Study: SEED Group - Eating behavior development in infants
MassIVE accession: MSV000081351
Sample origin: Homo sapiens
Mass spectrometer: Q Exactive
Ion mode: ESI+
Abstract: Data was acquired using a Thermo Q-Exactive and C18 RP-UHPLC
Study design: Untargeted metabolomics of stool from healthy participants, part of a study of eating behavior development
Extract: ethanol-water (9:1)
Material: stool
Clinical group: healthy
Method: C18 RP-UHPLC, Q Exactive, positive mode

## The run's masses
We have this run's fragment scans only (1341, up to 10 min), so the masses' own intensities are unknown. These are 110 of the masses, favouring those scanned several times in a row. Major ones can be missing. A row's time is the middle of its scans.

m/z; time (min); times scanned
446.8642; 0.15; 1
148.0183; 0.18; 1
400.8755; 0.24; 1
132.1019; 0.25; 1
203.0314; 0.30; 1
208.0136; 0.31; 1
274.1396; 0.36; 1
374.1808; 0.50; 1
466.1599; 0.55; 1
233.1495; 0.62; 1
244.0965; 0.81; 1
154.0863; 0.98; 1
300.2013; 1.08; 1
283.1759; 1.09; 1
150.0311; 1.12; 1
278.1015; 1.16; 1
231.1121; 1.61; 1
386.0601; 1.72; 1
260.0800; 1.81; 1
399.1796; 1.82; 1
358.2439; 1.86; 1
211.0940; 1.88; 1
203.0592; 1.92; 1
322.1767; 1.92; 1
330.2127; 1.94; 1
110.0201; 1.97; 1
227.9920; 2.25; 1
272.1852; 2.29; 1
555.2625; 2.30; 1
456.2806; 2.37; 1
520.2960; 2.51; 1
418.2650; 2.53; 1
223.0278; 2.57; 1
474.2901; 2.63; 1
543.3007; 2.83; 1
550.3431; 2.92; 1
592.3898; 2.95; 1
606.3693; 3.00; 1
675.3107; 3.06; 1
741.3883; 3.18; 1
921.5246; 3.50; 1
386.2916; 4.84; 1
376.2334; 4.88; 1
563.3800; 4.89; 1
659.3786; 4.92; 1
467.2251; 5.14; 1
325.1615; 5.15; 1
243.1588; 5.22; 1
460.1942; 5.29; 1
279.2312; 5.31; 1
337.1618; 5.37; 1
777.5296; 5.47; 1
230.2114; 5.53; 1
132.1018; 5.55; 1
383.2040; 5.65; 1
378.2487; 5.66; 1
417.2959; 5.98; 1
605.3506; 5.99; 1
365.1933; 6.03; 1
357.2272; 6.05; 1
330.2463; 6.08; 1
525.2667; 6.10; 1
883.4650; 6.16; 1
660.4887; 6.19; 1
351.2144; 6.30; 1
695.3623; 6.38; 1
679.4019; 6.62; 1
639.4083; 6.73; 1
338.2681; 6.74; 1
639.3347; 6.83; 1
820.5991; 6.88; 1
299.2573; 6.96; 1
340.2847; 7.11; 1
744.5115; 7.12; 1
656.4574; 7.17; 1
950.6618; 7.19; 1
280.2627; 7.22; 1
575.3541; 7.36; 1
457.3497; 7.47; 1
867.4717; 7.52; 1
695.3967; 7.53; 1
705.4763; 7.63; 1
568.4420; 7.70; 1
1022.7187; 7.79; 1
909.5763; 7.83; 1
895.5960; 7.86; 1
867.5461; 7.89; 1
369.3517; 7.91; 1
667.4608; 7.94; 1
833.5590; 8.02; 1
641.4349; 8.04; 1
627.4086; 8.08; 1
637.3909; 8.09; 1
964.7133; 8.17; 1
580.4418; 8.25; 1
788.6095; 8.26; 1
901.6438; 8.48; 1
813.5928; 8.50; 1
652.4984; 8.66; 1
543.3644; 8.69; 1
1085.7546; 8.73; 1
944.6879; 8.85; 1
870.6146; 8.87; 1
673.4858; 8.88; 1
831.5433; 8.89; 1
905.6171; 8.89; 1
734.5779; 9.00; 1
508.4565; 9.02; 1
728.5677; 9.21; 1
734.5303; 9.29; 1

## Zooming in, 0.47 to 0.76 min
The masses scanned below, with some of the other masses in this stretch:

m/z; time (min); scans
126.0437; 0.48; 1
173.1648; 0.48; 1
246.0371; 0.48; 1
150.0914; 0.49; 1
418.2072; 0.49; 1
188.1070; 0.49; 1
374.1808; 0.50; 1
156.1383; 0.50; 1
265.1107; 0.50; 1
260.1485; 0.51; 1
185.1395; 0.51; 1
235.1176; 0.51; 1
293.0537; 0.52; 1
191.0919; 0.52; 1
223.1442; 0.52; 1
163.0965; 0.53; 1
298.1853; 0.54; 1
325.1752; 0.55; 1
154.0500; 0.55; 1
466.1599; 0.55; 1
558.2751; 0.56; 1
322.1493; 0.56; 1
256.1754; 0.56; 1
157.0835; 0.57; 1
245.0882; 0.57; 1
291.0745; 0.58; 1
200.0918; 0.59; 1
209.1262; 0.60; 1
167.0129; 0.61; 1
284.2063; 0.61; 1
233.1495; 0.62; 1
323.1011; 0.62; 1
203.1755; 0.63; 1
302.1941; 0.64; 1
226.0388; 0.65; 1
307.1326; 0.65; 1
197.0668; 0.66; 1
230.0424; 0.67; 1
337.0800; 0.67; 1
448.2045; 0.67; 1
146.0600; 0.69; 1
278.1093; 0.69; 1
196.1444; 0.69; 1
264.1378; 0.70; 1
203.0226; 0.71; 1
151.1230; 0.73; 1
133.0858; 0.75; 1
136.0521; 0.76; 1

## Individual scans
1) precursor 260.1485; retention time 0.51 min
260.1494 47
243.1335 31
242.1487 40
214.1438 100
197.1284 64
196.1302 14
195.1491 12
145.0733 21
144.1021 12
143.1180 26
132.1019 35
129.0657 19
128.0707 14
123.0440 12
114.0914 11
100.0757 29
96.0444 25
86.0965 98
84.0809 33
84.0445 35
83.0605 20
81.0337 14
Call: Best ion formula, uncertain: C12H22NO5+.
Peak formulas, by exact mass: 260.1494 = C12H22NO5+ (precursor) | 214.1438 = C11H20NO3+ loss of CH2O2 | 144.1021 = C7H14NO2+ loss of C5H8O3 | 132.1019 = C6H14NO2+ loss of C6H8O3 | 128.0707 = C6H10NO2+ loss of C6H12O3 | 123.0440 = C7H7O2+ | 114.0914 = C6H12NO+ loss of C6H10O4 | 100.0757 = C5H10NO+ loss of C7H12O4 | 96.0444 = C5H6NO+ loss of C7H16O4 | 86.0965 = C5H12N+ loss of C7H10O5 | 84.0809 = C5H10N+ loss of C7H12O5 | 84.0445 = C4H6NO+ loss of C8H16O4 | 81.0337 = C5H5O+ loss of C7H17NO4

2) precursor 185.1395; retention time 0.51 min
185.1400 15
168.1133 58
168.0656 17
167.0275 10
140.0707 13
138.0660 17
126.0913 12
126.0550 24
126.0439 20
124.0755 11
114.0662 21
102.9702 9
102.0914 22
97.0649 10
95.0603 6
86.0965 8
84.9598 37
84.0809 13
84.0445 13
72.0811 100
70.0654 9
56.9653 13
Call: Ion C8H17N4O+, likely [M+H]+ of C8H16N4O; structure open.
Peak formulas, by exact mass: 185.1400 = C8H17N4O+ (precursor) | 168.1133 = C8H14N3O+ loss of NH3 | 126.0913 = C7H12NO+ loss of CH5N3 | 124.0755 = C7H10NO+ loss of CH7N3 | 114.0662 = C4H8N3O+ loss of C4H9N | 102.0914 = C5H12NO+ loss of C3H5N3 | 97.0649 = C6H9O+ loss of C2H8N4 | 95.0603 = C5H7N2+ loss of C3H10N2O | 86.0965 = C5H12N+ loss of C3H5N3O | 84.0809 = C5H10N+ loss of C3H7N3O | 84.0445 = C4H6NO+ loss of C4H11N3 | 72.0811 = C4H10N+ loss of C4H7N3O | 70.0654 = C4H8N+ loss of C4H9N3O

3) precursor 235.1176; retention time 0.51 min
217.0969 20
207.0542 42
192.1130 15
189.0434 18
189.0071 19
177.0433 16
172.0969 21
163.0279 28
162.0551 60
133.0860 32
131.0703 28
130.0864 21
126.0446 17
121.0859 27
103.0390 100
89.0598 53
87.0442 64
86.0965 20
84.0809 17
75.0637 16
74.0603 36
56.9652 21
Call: Losses from the precursor: HNCO to 192.1130, C6H10O4 to 89.0598. Fragments with one fitting formula: 131.0703 C6H11O3+, 130.0864 C6H12NO2+, 121.0859 C5H13O3+, 103.0390 C4H7O3+, 89.0598 C4H9O2+, 87.0442 C4H7O2+, 86.0965 C5H12N+, 84.0809 C5H10N+, 74.0603 C3H8NO+.

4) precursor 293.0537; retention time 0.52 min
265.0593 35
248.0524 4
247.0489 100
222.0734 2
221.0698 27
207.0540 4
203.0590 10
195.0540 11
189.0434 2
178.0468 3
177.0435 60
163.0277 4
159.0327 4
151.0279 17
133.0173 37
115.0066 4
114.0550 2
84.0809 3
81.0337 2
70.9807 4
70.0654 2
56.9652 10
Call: Likely calcium adduct ion: CaC9H17O8+.

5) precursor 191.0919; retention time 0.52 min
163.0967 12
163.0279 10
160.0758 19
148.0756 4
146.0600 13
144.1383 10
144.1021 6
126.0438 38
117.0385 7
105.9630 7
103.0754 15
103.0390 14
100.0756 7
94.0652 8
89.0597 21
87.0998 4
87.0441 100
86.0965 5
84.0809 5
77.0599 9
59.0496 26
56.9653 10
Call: Ion C8H15O5+, likely [M+H]+ of C8H14O5; structure open.
Peak formulas, by exact mass: 163.0967 = C7H15O4+ loss of CO | 103.0754 = C5H11O2+ loss of C3H4O3 | 103.0390 = C4H7O3+ loss of C4H8O2 | 89.0597 = C4H9O2+ loss of C4H6O3 | 87.0441 = C4H7O2+ loss of C4H8O3 | 77.0599 = C3H9O2+ loss of C5H6O3 | 59.0496 = C3H7O+ loss of C5H8O4

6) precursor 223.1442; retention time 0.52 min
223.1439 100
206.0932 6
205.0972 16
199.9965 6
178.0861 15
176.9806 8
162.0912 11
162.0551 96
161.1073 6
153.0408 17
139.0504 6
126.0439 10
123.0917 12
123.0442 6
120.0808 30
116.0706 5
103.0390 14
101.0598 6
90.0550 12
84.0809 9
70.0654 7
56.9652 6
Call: Best ion formula, uncertain: C12H19N2O2+. A better scan would help confirm this.

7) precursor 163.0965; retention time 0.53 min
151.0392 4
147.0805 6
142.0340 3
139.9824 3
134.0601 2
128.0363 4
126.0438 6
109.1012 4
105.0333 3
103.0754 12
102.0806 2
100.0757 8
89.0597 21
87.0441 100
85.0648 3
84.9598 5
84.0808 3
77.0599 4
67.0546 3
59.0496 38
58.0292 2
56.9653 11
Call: Ion C7H15O4+, likely [M+H]+ of C7H14O4; structure open.
Peak formulas, by exact mass: 103.0754 = C5H11O2+ loss of C2H4O2 | 89.0597 = C4H9O2+ loss of C3H6O2 | 87.0441 = C4H7O2+ loss of C3H8O2 | 77.0599 = C3H9O2+ loss of C4H6O2 | 59.0496 = C3H7O+ loss of C4H8O3

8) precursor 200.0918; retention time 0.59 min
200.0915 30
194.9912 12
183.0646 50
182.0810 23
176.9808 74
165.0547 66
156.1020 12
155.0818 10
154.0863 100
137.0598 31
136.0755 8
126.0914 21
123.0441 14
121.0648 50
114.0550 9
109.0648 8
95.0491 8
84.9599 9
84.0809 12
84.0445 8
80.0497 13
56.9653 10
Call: The ion is C9H14NO4+.
Peak formulas, by exact mass: 200.0915 = C9H14NO4+ (precursor) | 183.0646 = C9H11O4+ loss of NH3 | 182.0810 = C9H12NO3+ loss of H2O | 165.0547 = C9H9O3+ loss of H2O + NH3 | 156.1020 = C8H14NO2+ loss of CO2 | 154.0863 = C8H12NO2+ loss of CH2O2 | 137.0598 = C8H9O2+ loss of CH5NO2 | 136.0755 = C8H10NO+ loss of CH2O2 + H2O | 126.0914 = C7H12NO+ loss of C2H2O3 | 123.0441 = C7H7O2+ loss of C2H7NO2 | 121.0648 = C8H9O+ loss of CH5NO3 | 114.0550 = C5H8NO2+ loss of C4H6O2 | 109.0648 = C7H9O+ loss of C2H5NO3 | 95.0491 = C6H7O+ loss of C3H7NO3 | 84.0809 = C5H10N+ loss of C4H4O4 | 84.0445 = C4H6NO+ loss of C5H8O3 | 80.0497 = C5H6N+ loss of C4H8O4

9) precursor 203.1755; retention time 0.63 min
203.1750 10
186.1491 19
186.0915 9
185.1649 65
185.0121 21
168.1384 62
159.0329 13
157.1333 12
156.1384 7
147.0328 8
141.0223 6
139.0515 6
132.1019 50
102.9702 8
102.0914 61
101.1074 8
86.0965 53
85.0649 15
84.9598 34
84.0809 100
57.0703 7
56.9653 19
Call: The ion is C10H23N2O2+.
Peak formulas, by exact mass: 203.1750 = C10H23N2O2+ (precursor) | 186.1491 = C10H20NO2+ loss of NH3 | 185.1649 = C10H21N2O+ loss of H2O | 168.1384 = C10H18NO+ loss of H2O + NH3 | 157.1333 = C8H17N2O+ loss of C2H6O | 156.1384 = C9H18NO+ loss of CH5NO | 132.1019 = C6H14NO2+ loss of C4H9N | 102.0914 = C5H12NO+ loss of C5H11NO | 101.1074 = C5H13N2+ loss of C5H10O2 | 86.0965 = C5H12N+ loss of C5H11NO2 | 85.0649 = C5H9O+ loss of C5H14N2O | 84.0809 = C5H10N+ loss of C5H13NO2 | 57.0703 = C4H9+ loss of C6H14N2O2

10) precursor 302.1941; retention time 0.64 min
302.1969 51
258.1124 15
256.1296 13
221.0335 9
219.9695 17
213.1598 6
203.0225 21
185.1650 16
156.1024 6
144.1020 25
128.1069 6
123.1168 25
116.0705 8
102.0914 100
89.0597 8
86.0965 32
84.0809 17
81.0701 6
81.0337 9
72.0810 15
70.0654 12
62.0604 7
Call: Best ion formula, uncertain: C15H28NO5+. A better scan would help confirm this.
Peak formulas, by exact mass: 302.1969 = C15H28NO5+ (precursor) | 256.1296 = C13H20O5+• | 156.1024 = C8H14NO2+ loss of C7H14O3 | 144.1020 = C7H14NO2+ loss of C8H14O3 | 128.1069 = C7H14NO+ loss of C8H14O4 | 123.1168 = C9H15+ loss of C6H13NO5 | 116.0705 = C5H10NO2+ loss of C10H18O3 | 102.0914 = C5H12NO+ | 89.0597 = C4H9O2+ | 86.0965 = C5H12N+ | 84.0809 = C5H10N+ | 81.0701 = C6H9+ | 81.0337 = C5H5O+ | 72.0810 = C4H10N+ | 70.0654 = C4H8N+ | 62.0604 = C2H8NO+
Chance of each structure for C15H27NO5 [M+H]+: CC1(C)CC(OC(=O)CCC(=O)O)CC(C)(C)N1CCO 40% | CC1(C)CC(O)CC(C)(C)N1CCOC(=O)CCC(=O)O 3% | something else 57%

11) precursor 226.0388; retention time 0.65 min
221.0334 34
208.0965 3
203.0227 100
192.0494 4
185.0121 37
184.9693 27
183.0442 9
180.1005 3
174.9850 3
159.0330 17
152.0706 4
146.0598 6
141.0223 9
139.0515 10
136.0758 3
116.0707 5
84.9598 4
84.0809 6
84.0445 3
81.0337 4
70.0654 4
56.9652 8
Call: Reads as metal adduct ion.

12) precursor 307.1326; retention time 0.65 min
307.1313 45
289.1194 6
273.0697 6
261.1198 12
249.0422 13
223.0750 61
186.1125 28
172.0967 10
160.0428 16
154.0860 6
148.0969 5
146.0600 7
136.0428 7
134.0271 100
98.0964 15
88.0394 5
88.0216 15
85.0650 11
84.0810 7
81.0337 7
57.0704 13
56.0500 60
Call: C12H22N2O5S, [M+H]+: CCCCC(=O)NC(CCSCC(N)C(=O)O)C(=O)O or an isomer (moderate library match).
Peak formulas, by exact mass: 307.1313 = C12H23N2O5S+ (precursor) | 223.0750 = C7H15N2O4S+ loss of C5H8O | 186.1125 = C9H16NO3+ loss of C3H7NO2S | 172.0967 = C8H14NO3+ loss of C4H9NO2S | 160.0428 = C6H10NO2S+ loss of C6H13NO3 | 154.0860 = C8H12NO2+ loss of C4H11NO3S | 136.0428 = C4H10NO2S+ loss of C8H13NO3 | 134.0271 = C4H8NO2S+ loss of C8H15NO3 | 88.0394 = C3H6NO2+ | 88.0216 = C3H6NS+ | 85.0650 = C5H9O+ | 84.0810 = C5H10N+ | 81.0337 = C5H5O+ | 57.0704 = C4H9+ | 56.0500 = C3H6N+

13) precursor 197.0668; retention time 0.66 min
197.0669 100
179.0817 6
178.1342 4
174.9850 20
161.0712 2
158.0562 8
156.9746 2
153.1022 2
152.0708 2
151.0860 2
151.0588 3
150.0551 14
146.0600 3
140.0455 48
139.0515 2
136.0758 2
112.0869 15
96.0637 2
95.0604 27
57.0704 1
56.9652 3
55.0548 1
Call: Ion C7H9N4O3+, likely [M+H]+ of C7H8N4O3; structure open.
Peak formulas, by exact mass: 197.0669 = C7H9N4O3+ (precursor) | 158.0562 = C5H8N3O3+ loss of C2HN | 140.0455 = C5H6N3O2+ loss of C2H3NO | 95.0604 = C5H7N2+ loss of C2H2N2O3
Chance of each structure for C7H8N4O3 [M+H]+: 1,7-dimethyluric acid, Cn1c(=O)[nH]c2[nH]c(=O)n(C)c2c1=O 12% | 1,9-dimethyluric acid, Cn1c(=O)[nH]c2c([nH]c(=O)n2C)c1=O 6% | 1,3-dimethyluric acid, Cn1c(=O)c2[nH]c(=O)[nH]c2n(C)c1=O 4% | something else 78%

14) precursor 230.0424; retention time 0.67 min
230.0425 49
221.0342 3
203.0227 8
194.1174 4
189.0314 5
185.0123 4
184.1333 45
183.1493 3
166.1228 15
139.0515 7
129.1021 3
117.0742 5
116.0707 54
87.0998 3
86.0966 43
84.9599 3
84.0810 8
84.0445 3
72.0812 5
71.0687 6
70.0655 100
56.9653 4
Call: The ion is C10H9NNaO4+. This ion alone may not settle the call.

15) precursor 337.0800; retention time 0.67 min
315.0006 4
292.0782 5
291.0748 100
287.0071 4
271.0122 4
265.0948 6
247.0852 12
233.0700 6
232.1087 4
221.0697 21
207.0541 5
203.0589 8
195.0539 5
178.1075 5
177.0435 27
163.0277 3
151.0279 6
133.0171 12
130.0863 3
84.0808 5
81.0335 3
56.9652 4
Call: Reads as metal adduct ion.

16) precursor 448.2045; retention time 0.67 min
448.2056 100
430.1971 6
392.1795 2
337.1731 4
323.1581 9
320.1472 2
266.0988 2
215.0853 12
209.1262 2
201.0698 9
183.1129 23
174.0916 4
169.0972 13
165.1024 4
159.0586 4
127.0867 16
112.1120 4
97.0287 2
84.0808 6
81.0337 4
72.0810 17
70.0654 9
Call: Ranked ion formulas (unconfirmed): C26H30N3O2S+ 0.56; C20H31N3NaO7+ 0.08. If right, neutral C26H29N3O2S, [M+H]+. Assuming C26H30N3O2S+: assigned ions: 430.1971 C26H28N3OS+, 392.1795 C23H26N3OS+, 337.1731 C21H25N2S+, 323.1581 C20H23N2S+, 320.1472 C21H22NS+, 266.0988 C17H16NS+, 183.1129 C9H15N2O2+, 174.0916 C11H12NO+, 169.0972 C8H13N2O2+, 165.1024 C9H13N2O+, 159.0586 C6H11N2OS+, 127.0867 C6H11N2O+, 112.1120 C7H14N+, 97.0287 C5H5O2+, 84.0808 C5H10N+, 81.0337 C5H5O+, 72.0810 C4H10N+, 70.0654 C4H8N+.

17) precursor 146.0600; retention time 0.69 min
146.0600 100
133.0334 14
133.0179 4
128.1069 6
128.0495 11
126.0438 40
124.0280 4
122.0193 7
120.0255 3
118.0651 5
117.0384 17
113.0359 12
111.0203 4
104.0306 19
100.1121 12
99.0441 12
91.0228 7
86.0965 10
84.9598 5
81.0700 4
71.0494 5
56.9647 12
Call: Best ion formula, uncertain: C9H8NO+. May be an in-source fragment. Some main peaks are unassigned, so the spectrum may be mixed.

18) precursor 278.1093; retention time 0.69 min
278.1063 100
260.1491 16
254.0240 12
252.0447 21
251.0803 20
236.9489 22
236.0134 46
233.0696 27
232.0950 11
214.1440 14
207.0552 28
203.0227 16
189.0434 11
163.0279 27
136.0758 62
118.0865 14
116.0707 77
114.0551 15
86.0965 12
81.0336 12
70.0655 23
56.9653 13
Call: Fragments with one fitting formula: 136.0758 C8H10NO+, 116.0707 C5H10NO2+, 86.0965 C5H12N+, 81.0336 C5H5O+, 70.0655 C4H8N+.

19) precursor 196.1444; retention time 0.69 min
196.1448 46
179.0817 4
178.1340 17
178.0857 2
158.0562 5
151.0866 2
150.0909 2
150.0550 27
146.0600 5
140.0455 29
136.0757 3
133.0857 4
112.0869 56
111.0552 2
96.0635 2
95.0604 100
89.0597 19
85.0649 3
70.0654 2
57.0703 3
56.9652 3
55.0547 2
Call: Ion C10H18N3O+, likely [M+H]+ of C10H17N3O; structure open. Class: Fatty Acyls.
Peak formulas, by exact mass: 196.1448 = C10H18N3O+ (precursor) | 178.1340 = C10H16N3+ loss of H2O | 112.0869 = C5H10N3+ loss of C5H8O | 95.0604 = C5H7N2+ loss of C5H11NO

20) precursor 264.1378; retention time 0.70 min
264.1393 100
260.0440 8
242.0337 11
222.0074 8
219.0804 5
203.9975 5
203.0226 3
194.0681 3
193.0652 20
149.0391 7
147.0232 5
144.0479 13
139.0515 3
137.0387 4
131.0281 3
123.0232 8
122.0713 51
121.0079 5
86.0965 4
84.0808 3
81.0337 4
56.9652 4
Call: Ranked ion formulas (unconfirmed): C10H22N3O3S+ 0.09. Fragments with one fitting formula: 86.0965 C5H12N+, 84.0808 C5H10N+, 81.0337 C5H5O+.

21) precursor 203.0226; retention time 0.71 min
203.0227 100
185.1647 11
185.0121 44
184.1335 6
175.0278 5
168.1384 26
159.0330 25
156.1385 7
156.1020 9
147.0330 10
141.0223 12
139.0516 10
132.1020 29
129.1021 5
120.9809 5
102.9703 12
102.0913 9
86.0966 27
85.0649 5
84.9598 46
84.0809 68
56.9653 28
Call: Likely calcium adduct ion: CaC6H11O5+.

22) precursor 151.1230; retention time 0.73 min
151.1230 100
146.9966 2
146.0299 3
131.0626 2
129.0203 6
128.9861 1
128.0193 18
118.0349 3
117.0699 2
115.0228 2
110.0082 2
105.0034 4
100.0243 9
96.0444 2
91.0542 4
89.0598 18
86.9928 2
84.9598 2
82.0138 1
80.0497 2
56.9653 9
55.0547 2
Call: Best ion formula, uncertain: C9H15N2+. A better scan would help confirm this.

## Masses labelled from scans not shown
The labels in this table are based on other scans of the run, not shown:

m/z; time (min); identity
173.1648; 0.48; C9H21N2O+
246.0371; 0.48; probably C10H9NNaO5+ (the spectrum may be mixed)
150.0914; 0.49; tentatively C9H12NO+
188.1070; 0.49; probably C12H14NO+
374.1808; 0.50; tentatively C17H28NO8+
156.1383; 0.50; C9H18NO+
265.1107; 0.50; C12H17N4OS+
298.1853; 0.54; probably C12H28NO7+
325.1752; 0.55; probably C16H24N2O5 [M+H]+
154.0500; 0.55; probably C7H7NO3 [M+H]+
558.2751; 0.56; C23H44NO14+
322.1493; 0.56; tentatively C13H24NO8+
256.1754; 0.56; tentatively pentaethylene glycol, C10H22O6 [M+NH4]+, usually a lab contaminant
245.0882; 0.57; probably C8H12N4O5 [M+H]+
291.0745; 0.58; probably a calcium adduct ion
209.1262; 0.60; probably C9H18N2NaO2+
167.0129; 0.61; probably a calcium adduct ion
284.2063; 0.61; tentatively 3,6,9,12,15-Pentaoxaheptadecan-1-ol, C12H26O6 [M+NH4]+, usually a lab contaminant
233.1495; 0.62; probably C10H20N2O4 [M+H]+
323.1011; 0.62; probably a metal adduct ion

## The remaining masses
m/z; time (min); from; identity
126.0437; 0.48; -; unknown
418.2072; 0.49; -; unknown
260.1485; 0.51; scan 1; tentatively C12H22NO5+
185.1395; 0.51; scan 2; probably C8H16N4O [M+H]+
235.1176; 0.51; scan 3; unknown
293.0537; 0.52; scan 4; probably a calcium adduct ion
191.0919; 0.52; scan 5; probably C8H14O5 [M+H]+
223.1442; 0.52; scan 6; tentatively C12H19N2O2+
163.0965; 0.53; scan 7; probably C7H14O4 [M+H]+
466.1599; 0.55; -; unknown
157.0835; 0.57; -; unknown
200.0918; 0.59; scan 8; C9H14NO4+
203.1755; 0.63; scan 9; C10H23N2O2+
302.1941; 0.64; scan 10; tentatively C15H28NO5+
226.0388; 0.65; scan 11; probably a metal adduct ion
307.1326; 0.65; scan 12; tentatively CCCCC(=O)NC(CCSCC(N)C(=O)O)C(=O)O or an isomer, C12H22N2O5S [M+H]+
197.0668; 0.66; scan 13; probably C7H8N4O3 [M+H]+
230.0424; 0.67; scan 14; probably C10H9NNaO4+
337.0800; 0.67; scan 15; probably a metal adduct ion
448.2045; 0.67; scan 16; unknown
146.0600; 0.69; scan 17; tentatively C9H8NO+ (the spectrum may be mixed)
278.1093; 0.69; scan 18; unknown
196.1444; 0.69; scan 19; probably C10H17N3O [M+H]+
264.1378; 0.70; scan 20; unknown
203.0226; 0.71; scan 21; probably a calcium adduct ion
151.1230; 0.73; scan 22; tentatively C9H15N2+
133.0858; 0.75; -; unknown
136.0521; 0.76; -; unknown